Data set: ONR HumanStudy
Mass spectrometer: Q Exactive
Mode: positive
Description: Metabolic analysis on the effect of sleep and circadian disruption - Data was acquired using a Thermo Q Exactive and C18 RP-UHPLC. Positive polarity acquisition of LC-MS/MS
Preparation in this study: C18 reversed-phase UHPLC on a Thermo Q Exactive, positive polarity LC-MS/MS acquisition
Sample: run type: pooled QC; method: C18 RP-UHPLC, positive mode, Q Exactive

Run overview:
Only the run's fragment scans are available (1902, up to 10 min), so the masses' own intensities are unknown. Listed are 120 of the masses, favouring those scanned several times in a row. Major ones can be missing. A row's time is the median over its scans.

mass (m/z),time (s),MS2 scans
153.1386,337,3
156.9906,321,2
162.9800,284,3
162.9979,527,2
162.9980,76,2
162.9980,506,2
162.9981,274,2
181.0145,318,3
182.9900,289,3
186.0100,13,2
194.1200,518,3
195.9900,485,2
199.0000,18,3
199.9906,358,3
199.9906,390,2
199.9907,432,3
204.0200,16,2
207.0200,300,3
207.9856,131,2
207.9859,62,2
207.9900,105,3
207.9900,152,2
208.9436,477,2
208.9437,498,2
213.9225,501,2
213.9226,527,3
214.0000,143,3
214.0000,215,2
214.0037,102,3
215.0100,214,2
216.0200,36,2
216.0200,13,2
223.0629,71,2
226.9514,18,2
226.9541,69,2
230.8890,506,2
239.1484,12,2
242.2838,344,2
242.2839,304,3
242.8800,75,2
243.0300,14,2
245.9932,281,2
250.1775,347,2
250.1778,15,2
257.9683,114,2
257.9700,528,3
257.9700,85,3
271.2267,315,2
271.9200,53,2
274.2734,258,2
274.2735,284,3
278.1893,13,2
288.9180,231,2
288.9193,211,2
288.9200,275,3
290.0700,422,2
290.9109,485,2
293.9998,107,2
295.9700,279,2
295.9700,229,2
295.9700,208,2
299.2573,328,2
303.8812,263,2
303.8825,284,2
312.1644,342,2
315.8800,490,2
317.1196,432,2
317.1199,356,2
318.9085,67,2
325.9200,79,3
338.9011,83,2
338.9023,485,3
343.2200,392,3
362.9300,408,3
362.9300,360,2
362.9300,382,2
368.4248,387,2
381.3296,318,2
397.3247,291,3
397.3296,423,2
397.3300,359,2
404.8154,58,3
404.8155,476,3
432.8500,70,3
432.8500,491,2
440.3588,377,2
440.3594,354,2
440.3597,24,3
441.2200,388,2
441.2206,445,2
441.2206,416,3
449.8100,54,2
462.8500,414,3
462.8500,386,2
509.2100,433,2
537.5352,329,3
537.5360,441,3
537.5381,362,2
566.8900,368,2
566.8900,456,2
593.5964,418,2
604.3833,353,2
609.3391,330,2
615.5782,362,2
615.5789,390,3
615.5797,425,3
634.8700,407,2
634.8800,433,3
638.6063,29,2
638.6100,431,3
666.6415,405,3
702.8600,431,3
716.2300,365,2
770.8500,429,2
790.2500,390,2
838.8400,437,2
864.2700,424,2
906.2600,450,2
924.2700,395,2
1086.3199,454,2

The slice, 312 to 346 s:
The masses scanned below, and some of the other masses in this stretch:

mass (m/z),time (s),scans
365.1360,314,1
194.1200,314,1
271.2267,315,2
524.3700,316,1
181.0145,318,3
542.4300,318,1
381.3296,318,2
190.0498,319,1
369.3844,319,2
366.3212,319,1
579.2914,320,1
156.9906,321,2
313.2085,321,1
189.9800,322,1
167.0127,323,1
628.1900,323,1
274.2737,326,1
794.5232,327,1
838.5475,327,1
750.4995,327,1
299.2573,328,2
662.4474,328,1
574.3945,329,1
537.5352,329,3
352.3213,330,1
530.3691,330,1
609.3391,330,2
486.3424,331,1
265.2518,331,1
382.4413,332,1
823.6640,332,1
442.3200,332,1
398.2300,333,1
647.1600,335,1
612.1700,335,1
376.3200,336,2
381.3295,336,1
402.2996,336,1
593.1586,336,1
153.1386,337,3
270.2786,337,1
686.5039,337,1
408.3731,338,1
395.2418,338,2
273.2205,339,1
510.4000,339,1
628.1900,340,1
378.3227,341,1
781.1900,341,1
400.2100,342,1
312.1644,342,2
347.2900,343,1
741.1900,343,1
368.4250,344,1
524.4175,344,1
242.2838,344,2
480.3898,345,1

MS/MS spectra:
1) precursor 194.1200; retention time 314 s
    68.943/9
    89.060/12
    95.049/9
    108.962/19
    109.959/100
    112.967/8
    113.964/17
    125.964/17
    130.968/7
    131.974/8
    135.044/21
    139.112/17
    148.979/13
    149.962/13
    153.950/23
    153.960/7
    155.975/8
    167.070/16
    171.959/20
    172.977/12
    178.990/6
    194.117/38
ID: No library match. No formula scored well.

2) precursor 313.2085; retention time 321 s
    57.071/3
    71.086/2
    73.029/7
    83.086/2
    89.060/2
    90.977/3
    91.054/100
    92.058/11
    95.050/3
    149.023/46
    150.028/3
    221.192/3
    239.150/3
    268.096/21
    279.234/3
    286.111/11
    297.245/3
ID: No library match. No formula scored well.

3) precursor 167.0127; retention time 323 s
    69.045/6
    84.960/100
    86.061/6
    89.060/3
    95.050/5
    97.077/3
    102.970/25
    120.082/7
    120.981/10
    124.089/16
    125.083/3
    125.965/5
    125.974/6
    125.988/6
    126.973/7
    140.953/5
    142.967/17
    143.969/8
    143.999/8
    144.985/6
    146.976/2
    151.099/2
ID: Likely calcium adduct ion: CaC5H7N2O2+.

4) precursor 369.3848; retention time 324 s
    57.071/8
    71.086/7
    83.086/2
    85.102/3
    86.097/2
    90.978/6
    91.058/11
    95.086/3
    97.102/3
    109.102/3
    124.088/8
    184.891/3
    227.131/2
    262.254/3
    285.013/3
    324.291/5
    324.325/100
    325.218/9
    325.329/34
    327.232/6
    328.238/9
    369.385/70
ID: Tentatively Stearamidopropyl dimethylamine, CCCCCCCCCCCCCCCCCC(=O)NCCCN(C)C or a related isomer (C23H48N2O, [M+H]+).
Peaks: 369.385 = precursor; 324.325 = C21H42NO+; 71.086 = C5H11+; 57.071 = C4H9+
Candidates for C23H48N2O [M+H]+, with the chance of each: Stearamidopropyl dimethylamine, CCCCCCCCCCCCCCCCCC(=O)NCCCN(C)C: 0.37; N-[3-(dimethylamino)propyl]-16-methylheptadecanamide, CC(C)CCCCCCCCCCCCCCC(=O)NCCCN(C)C: 0.05; not listed: 0.58

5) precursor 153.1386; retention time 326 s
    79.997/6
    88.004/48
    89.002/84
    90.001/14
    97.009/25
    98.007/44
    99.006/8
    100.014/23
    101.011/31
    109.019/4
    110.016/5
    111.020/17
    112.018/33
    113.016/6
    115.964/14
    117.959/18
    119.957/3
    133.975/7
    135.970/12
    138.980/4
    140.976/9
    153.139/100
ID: Ion formula C9H17N2+; adduct and structure open. This ion alone may not settle the call. Much of the strong signal is not assigned to this ion.

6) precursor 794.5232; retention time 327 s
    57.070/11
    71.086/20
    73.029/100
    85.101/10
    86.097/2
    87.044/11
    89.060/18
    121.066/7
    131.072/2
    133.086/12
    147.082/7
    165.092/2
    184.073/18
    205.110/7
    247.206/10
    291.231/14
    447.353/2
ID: C40H76NO14+; most likely C40H72O14 as [M+NH4]+. No structure assigned. This scan alone may not settle the call.
Peaks: 291.231 = C19H31O2+; 247.206 = C17H27O+; 133.086 = C6H13O3+; 89.060 = C4H9O2+; 87.044 = C4H7O2+; 85.101 = C6H13+; 73.029 = C3H5O2+; 71.086 = C5H11+; 57.070 = C4H9+
Candidates for C40H72O14 [M+NH4]+, with the chance of each: CCCCCCCCCc1ccc(OCCOCCOCCOCCOCCOCCOCCOCCOCCOCCOCCOCC(=O)OC)cc1: 0.08; CCCCCCCCCc1ccc(OCCOCCOCCOCCOCCOCCOCCOCCOCCOCCOCCOCCC(=O)O)cc1: 0.07; CCCCCCCCCc1ccc(OCCOCCOCCOCCOCCOCCOCCOCCOCCOCCOCCOCCOC=O)cc1 (in silico): 0.05; not listed: 0.80

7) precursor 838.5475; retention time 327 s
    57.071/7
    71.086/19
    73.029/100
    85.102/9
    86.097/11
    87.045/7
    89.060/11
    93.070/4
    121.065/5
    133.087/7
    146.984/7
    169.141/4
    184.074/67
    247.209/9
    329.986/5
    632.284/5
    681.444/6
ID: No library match. No formula scored well.

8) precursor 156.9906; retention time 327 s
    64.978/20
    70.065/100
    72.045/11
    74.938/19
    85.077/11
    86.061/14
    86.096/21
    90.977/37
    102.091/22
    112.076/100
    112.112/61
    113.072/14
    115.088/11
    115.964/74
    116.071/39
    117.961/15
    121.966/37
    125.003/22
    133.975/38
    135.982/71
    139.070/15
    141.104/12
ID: Reads as inorganic or metal-containing ion. This scan alone may not settle the call.

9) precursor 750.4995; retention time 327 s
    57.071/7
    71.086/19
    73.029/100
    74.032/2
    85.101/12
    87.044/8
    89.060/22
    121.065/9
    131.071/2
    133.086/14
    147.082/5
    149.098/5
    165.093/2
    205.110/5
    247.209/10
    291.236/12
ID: C38H72NO13+; most likely C38H68O13 as [M+NH4]+. No structure assigned. Class: Phenol ethers.
Peaks: 133.086 = C6H13O3+; 121.065 = C8H9O+; 89.060 = C4H9O2+; 87.044 = C4H7O2+; 85.101 = C6H13+; 73.029 = C3H5O2+; 71.086 = C5H11+; 57.071 = C4H9+
Candidates for C38H68O13 [M+NH4]+, with the chance of each: CCCCCCCCCc1ccc(OCCOCCOCCOCCOCCOCCOCCOCCOCCOCCOCCC(=O)O)cc1: 0.13; CCCCCCCCCc1ccc(OCCOCCOCCOCCOCCOCCOCCOCCOCCOCCOCC(=O)OC)cc1: 0.10; CCCCCCCCCc1ccc(OCCOCCOCCOCCOCCOCCOCCOCCOCCOCCOCCOC=O)cc1 (in silico): 0.10; not listed: 0.67

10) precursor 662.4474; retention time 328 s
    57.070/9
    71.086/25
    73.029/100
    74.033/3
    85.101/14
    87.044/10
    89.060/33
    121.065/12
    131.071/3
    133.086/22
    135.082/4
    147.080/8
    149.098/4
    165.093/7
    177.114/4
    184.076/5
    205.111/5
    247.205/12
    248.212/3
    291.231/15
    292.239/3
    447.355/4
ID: C34H64NO11+; most likely C34H60O11 as [M+NH4]+. No structure assigned. Class: Benzene and substituted derivatives.
Peaks: 291.231 = C19H31O2+; 247.205 = C17H27O+; 184.076 = C12H10NO+; 147.080 = C10H11O+; 133.086 = C6H13O3+; 121.065 = C8H9O+; 89.060 = C4H9O2+; 87.044 = C4H7O2+; 85.101 = C6H13+; 73.029 = C3H5O2+; 71.086 = C5H11+; 57.070 = C4H9+
Candidates for C34H60O11 [M+NH4]+, with the chance of each: CCCCCCCCCc1ccc(OCCOCCOCCOCCOCCOCCOCCOCCOCCOC=O)cc1 (in silico): 0.14; CCCCCCCCCc1ccc(OCCOCCOCCOCCOCCOCCOCCOCCOCCC(=O)O)cc1: 0.13; CCCCCCCCCc1ccc(OCCOCCOCCOCCOCCOCCOCCOCCOCC(=O)OC)cc1: 0.05; not listed: 0.68

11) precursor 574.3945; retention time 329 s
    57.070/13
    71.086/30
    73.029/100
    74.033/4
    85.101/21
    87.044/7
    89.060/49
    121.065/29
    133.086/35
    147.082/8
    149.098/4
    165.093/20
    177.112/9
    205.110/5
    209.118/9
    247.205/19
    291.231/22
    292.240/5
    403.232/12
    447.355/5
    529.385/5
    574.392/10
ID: Tentatively CCCCCCCCCc1ccc(OCCOCCOCCOCCOCCOCCOCCC(=O)O)cc1 or a related isomer (C30H52O9, [M+NH4]+).
Peaks: 574.392 = precursor; 403.232 = C20H35O8+; 291.231 = C19H31O2+; 247.205 = C17H27O+; 209.118 = C12H17O3+; 177.112 = C8H17O4+; 133.086 = C6H13O3+; 121.065 = C8H9O+; 89.060 = C4H9O2+; 87.044 = C4H7O2+; 85.101 = C6H13+; 73.029 = C3H5O2+; 71.086 = C5H11+; 57.070 = C4H9+
Candidates for C30H52O9 [M+NH4]+, with the chance of each: CCCCCCCCCc1ccc(OCCOCCOCCOCCOCCOCCOCCC(=O)O)cc1: 0.21; CCCCCCCCCc1ccc(OCCOCCOCCOCCOCCOCCOCCOC=O)cc1 (in silico): 0.05; not listed: 0.74

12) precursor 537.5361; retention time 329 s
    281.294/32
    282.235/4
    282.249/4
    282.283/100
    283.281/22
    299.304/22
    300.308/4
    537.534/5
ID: Ion formula C34H69N2O2+; adduct and structure open. This scan alone may not settle the call. Much of the strong signal is not assigned to this ion.

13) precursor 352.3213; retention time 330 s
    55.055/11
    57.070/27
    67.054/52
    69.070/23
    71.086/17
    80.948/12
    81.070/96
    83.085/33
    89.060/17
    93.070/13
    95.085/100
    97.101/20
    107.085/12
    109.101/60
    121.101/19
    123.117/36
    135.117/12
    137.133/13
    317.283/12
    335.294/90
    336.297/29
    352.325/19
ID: Tentatively the lipid FA 22:3 (C22H38O2, [M+NH4]+).
Peaks: 352.325 = precursor; 335.294 = C22H39O2+; 317.283 = C22H37O+; 137.133 = C10H17+; 135.117 = C10H15+; 123.117 = C9H15+; 121.101 = C9H13+; 109.101 = C8H13+; 107.085 = C8H11+; 97.101 = C7H13+; 95.085 = C7H11+; 93.070 = C7H9+; 83.085 = C6H11+; 81.070 = C6H9+; 71.086 = C5H11+; 69.070 = C5H9+; 67.054 = C5H7+; 57.070 = C4H9+; 55.055 = C4H7+

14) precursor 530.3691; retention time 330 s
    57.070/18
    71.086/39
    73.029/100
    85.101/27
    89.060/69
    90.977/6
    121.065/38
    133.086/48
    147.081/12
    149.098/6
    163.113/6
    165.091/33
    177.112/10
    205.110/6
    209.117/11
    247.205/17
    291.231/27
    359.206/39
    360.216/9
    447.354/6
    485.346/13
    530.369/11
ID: Tentatively CCCCCCCCc1ccc(OCCOCCOCCOCCOCCOCCOCC=O)cc1 or a related isomer (C28H48O8, [M+NH4]+).
Peaks: 530.369 = precursor; 485.346 = C27H49O7+; 359.206 = C18H31O7+; 291.231 = C19H31O2+; 247.205 = C17H27O+; 209.117 = C12H17O3+; 165.091 = C10H13O2+; 147.081 = C10H11O+; 121.065 = C8H9O+; 85.101 = C6H13+; 73.029 = C3H5O2+; 71.086 = C5H11+; 57.070 = C4H9+

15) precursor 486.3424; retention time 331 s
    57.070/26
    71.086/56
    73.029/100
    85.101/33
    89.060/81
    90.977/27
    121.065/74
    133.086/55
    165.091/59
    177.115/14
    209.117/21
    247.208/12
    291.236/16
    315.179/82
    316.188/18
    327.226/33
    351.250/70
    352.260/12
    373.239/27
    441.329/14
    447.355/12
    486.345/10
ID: C26H48NO7+; most likely C26H44O7 as [M+NH4]+. No structure assigned.
Peaks: 486.345 = precursor; 373.239 = C23H33O4+; 352.260 = C21H36O4+•; 315.179 = C16H27O6+; 209.117 = C12H17O3+; 165.091 = C10H13O2+; 121.065 = C8H9O+; 85.101 = C6H13+; 73.029 = C3H5O2+; 71.086 = C5H11+; 57.070 = C4H9+

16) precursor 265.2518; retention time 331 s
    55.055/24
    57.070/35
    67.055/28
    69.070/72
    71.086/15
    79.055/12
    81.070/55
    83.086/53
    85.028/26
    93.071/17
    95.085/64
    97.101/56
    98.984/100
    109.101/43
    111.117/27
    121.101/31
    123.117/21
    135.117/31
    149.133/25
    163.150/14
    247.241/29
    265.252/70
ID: Ion formula C18H33O+; adduct and structure open.
Peaks: 265.252 = precursor; 247.241 = C18H31+; 149.133 = C11H17+; 135.117 = C10H15+; 123.117 = C9H15+; 121.101 = C9H13+; 111.117 = C8H15+; 109.101 = C8H13+; 97.101 = C7H13+; 95.085 = C7H11+; 93.071 = C7H9+; 83.086 = C6H11+; 81.070 = C6H9+; 79.055 = C6H7+; 71.086 = C5H11+; 69.070 = C5H9+; 67.055 = C5H7+; 57.070 = C4H9+; 55.055 = C4H7+

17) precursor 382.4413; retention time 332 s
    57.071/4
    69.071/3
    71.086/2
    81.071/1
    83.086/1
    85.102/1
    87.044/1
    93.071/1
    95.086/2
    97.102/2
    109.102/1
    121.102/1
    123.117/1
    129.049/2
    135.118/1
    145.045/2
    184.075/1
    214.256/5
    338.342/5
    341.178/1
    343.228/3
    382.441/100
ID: Tentative composition C26H56N+.

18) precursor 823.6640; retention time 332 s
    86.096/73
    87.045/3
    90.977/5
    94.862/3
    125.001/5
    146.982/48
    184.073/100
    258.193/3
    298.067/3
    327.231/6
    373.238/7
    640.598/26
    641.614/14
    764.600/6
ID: Tentative composition C46H93N2NaO6P+.
Peaks: 146.982 = C2H5NaO4P+; 86.096 = C5H12N+

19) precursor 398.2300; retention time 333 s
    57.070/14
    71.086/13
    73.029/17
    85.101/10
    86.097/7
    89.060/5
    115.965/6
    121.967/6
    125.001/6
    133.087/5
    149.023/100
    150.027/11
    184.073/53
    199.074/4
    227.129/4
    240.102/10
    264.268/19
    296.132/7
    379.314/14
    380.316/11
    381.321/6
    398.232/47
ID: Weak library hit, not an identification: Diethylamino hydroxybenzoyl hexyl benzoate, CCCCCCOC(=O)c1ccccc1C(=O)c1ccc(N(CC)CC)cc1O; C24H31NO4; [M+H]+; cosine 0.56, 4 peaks. No formula scored well.

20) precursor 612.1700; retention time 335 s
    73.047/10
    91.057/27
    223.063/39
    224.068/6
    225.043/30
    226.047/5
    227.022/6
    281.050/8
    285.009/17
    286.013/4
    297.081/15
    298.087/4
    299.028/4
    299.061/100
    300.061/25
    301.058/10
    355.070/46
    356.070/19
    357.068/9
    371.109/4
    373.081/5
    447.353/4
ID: Reads as siloxane background ion.

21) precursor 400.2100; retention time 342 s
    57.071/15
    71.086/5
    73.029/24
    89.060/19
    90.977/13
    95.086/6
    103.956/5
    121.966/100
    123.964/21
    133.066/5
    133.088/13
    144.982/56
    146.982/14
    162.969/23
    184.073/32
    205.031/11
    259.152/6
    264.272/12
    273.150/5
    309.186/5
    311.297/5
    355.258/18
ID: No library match. No formula scored well.

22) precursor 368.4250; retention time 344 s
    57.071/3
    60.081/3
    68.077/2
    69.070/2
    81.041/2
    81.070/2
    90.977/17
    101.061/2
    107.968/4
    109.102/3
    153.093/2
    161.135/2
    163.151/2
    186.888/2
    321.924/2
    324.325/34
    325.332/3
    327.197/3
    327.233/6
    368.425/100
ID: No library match. No formula scored well.

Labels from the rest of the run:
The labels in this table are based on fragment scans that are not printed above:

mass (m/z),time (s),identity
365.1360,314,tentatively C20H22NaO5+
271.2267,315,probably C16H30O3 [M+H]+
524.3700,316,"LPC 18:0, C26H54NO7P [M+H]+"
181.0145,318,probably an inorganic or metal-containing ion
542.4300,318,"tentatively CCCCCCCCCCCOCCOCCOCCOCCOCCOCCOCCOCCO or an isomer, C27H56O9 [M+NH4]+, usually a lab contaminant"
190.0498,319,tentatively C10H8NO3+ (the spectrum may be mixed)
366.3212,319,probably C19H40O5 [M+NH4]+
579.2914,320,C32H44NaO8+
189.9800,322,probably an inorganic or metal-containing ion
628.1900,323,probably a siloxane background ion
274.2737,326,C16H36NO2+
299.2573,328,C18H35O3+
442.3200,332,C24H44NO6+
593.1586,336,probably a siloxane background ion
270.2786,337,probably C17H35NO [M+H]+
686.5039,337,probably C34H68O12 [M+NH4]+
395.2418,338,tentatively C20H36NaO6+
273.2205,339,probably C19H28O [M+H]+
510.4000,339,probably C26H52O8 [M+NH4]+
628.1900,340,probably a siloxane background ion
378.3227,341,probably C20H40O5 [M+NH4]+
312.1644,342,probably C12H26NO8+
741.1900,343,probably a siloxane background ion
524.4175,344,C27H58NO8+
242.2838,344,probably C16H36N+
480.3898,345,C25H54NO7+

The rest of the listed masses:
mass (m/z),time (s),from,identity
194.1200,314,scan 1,unassigned
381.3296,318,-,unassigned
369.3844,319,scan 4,"tentatively Stearamidopropyl dimethylamine or an isomer, C23H48N2O [M+H]+, usually a lab contaminant"
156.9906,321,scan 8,probably an inorganic or metal-containing ion
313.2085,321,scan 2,unassigned
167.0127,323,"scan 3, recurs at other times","probably a calcium adduct ion (perhaps background, or a peak's tail)"
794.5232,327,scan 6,"probably C40H72O14 [M+NH4]+, in a PEG-type series, so probably a contaminant"
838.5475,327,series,"probably an ethoxylated polymer, one of a series 44.026 Da apart in neutral mass"
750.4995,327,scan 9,"probably C38H68O13 [M+NH4]+, in a PEG-type series, so probably a contaminant"
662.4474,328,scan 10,"probably C34H60O11 [M+NH4]+, in a PEG-type series, so probably a contaminant"
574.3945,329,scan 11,"tentatively CCCCCCCCCc1ccc(OCCOCCOCCOCCOCCOCCOCCC(=O)O)cc1 or an isomer, C30H52O9 [M+NH4]+, usually a lab contaminant"
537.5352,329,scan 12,probably C34H69N2O2+ (the spectrum may be mixed)
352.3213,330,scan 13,"tentatively FA 22:3, C22H38O2 [M+NH4]+"
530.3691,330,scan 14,"tentatively CCCCCCCCc1ccc(OCCOCCOCCOCCOCCOCCOCC=O)cc1 or an isomer, C28H48O8 [M+NH4]+, usually a lab contaminant"
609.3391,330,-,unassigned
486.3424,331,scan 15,"probably C26H44O7 [M+NH4]+, in a PEG-type series, so probably a contaminant"
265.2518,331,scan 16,C18H33O+
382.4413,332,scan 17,tentatively C26H56N+
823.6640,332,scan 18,tentatively C46H93N2NaO6P+
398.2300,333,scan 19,unassigned
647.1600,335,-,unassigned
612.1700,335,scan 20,probably a siloxane background ion
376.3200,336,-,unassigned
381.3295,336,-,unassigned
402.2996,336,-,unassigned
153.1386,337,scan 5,probably C9H17N2+ (the spectrum may be mixed)
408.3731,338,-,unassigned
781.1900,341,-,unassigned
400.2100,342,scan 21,unassigned
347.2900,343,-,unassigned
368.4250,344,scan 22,unassigned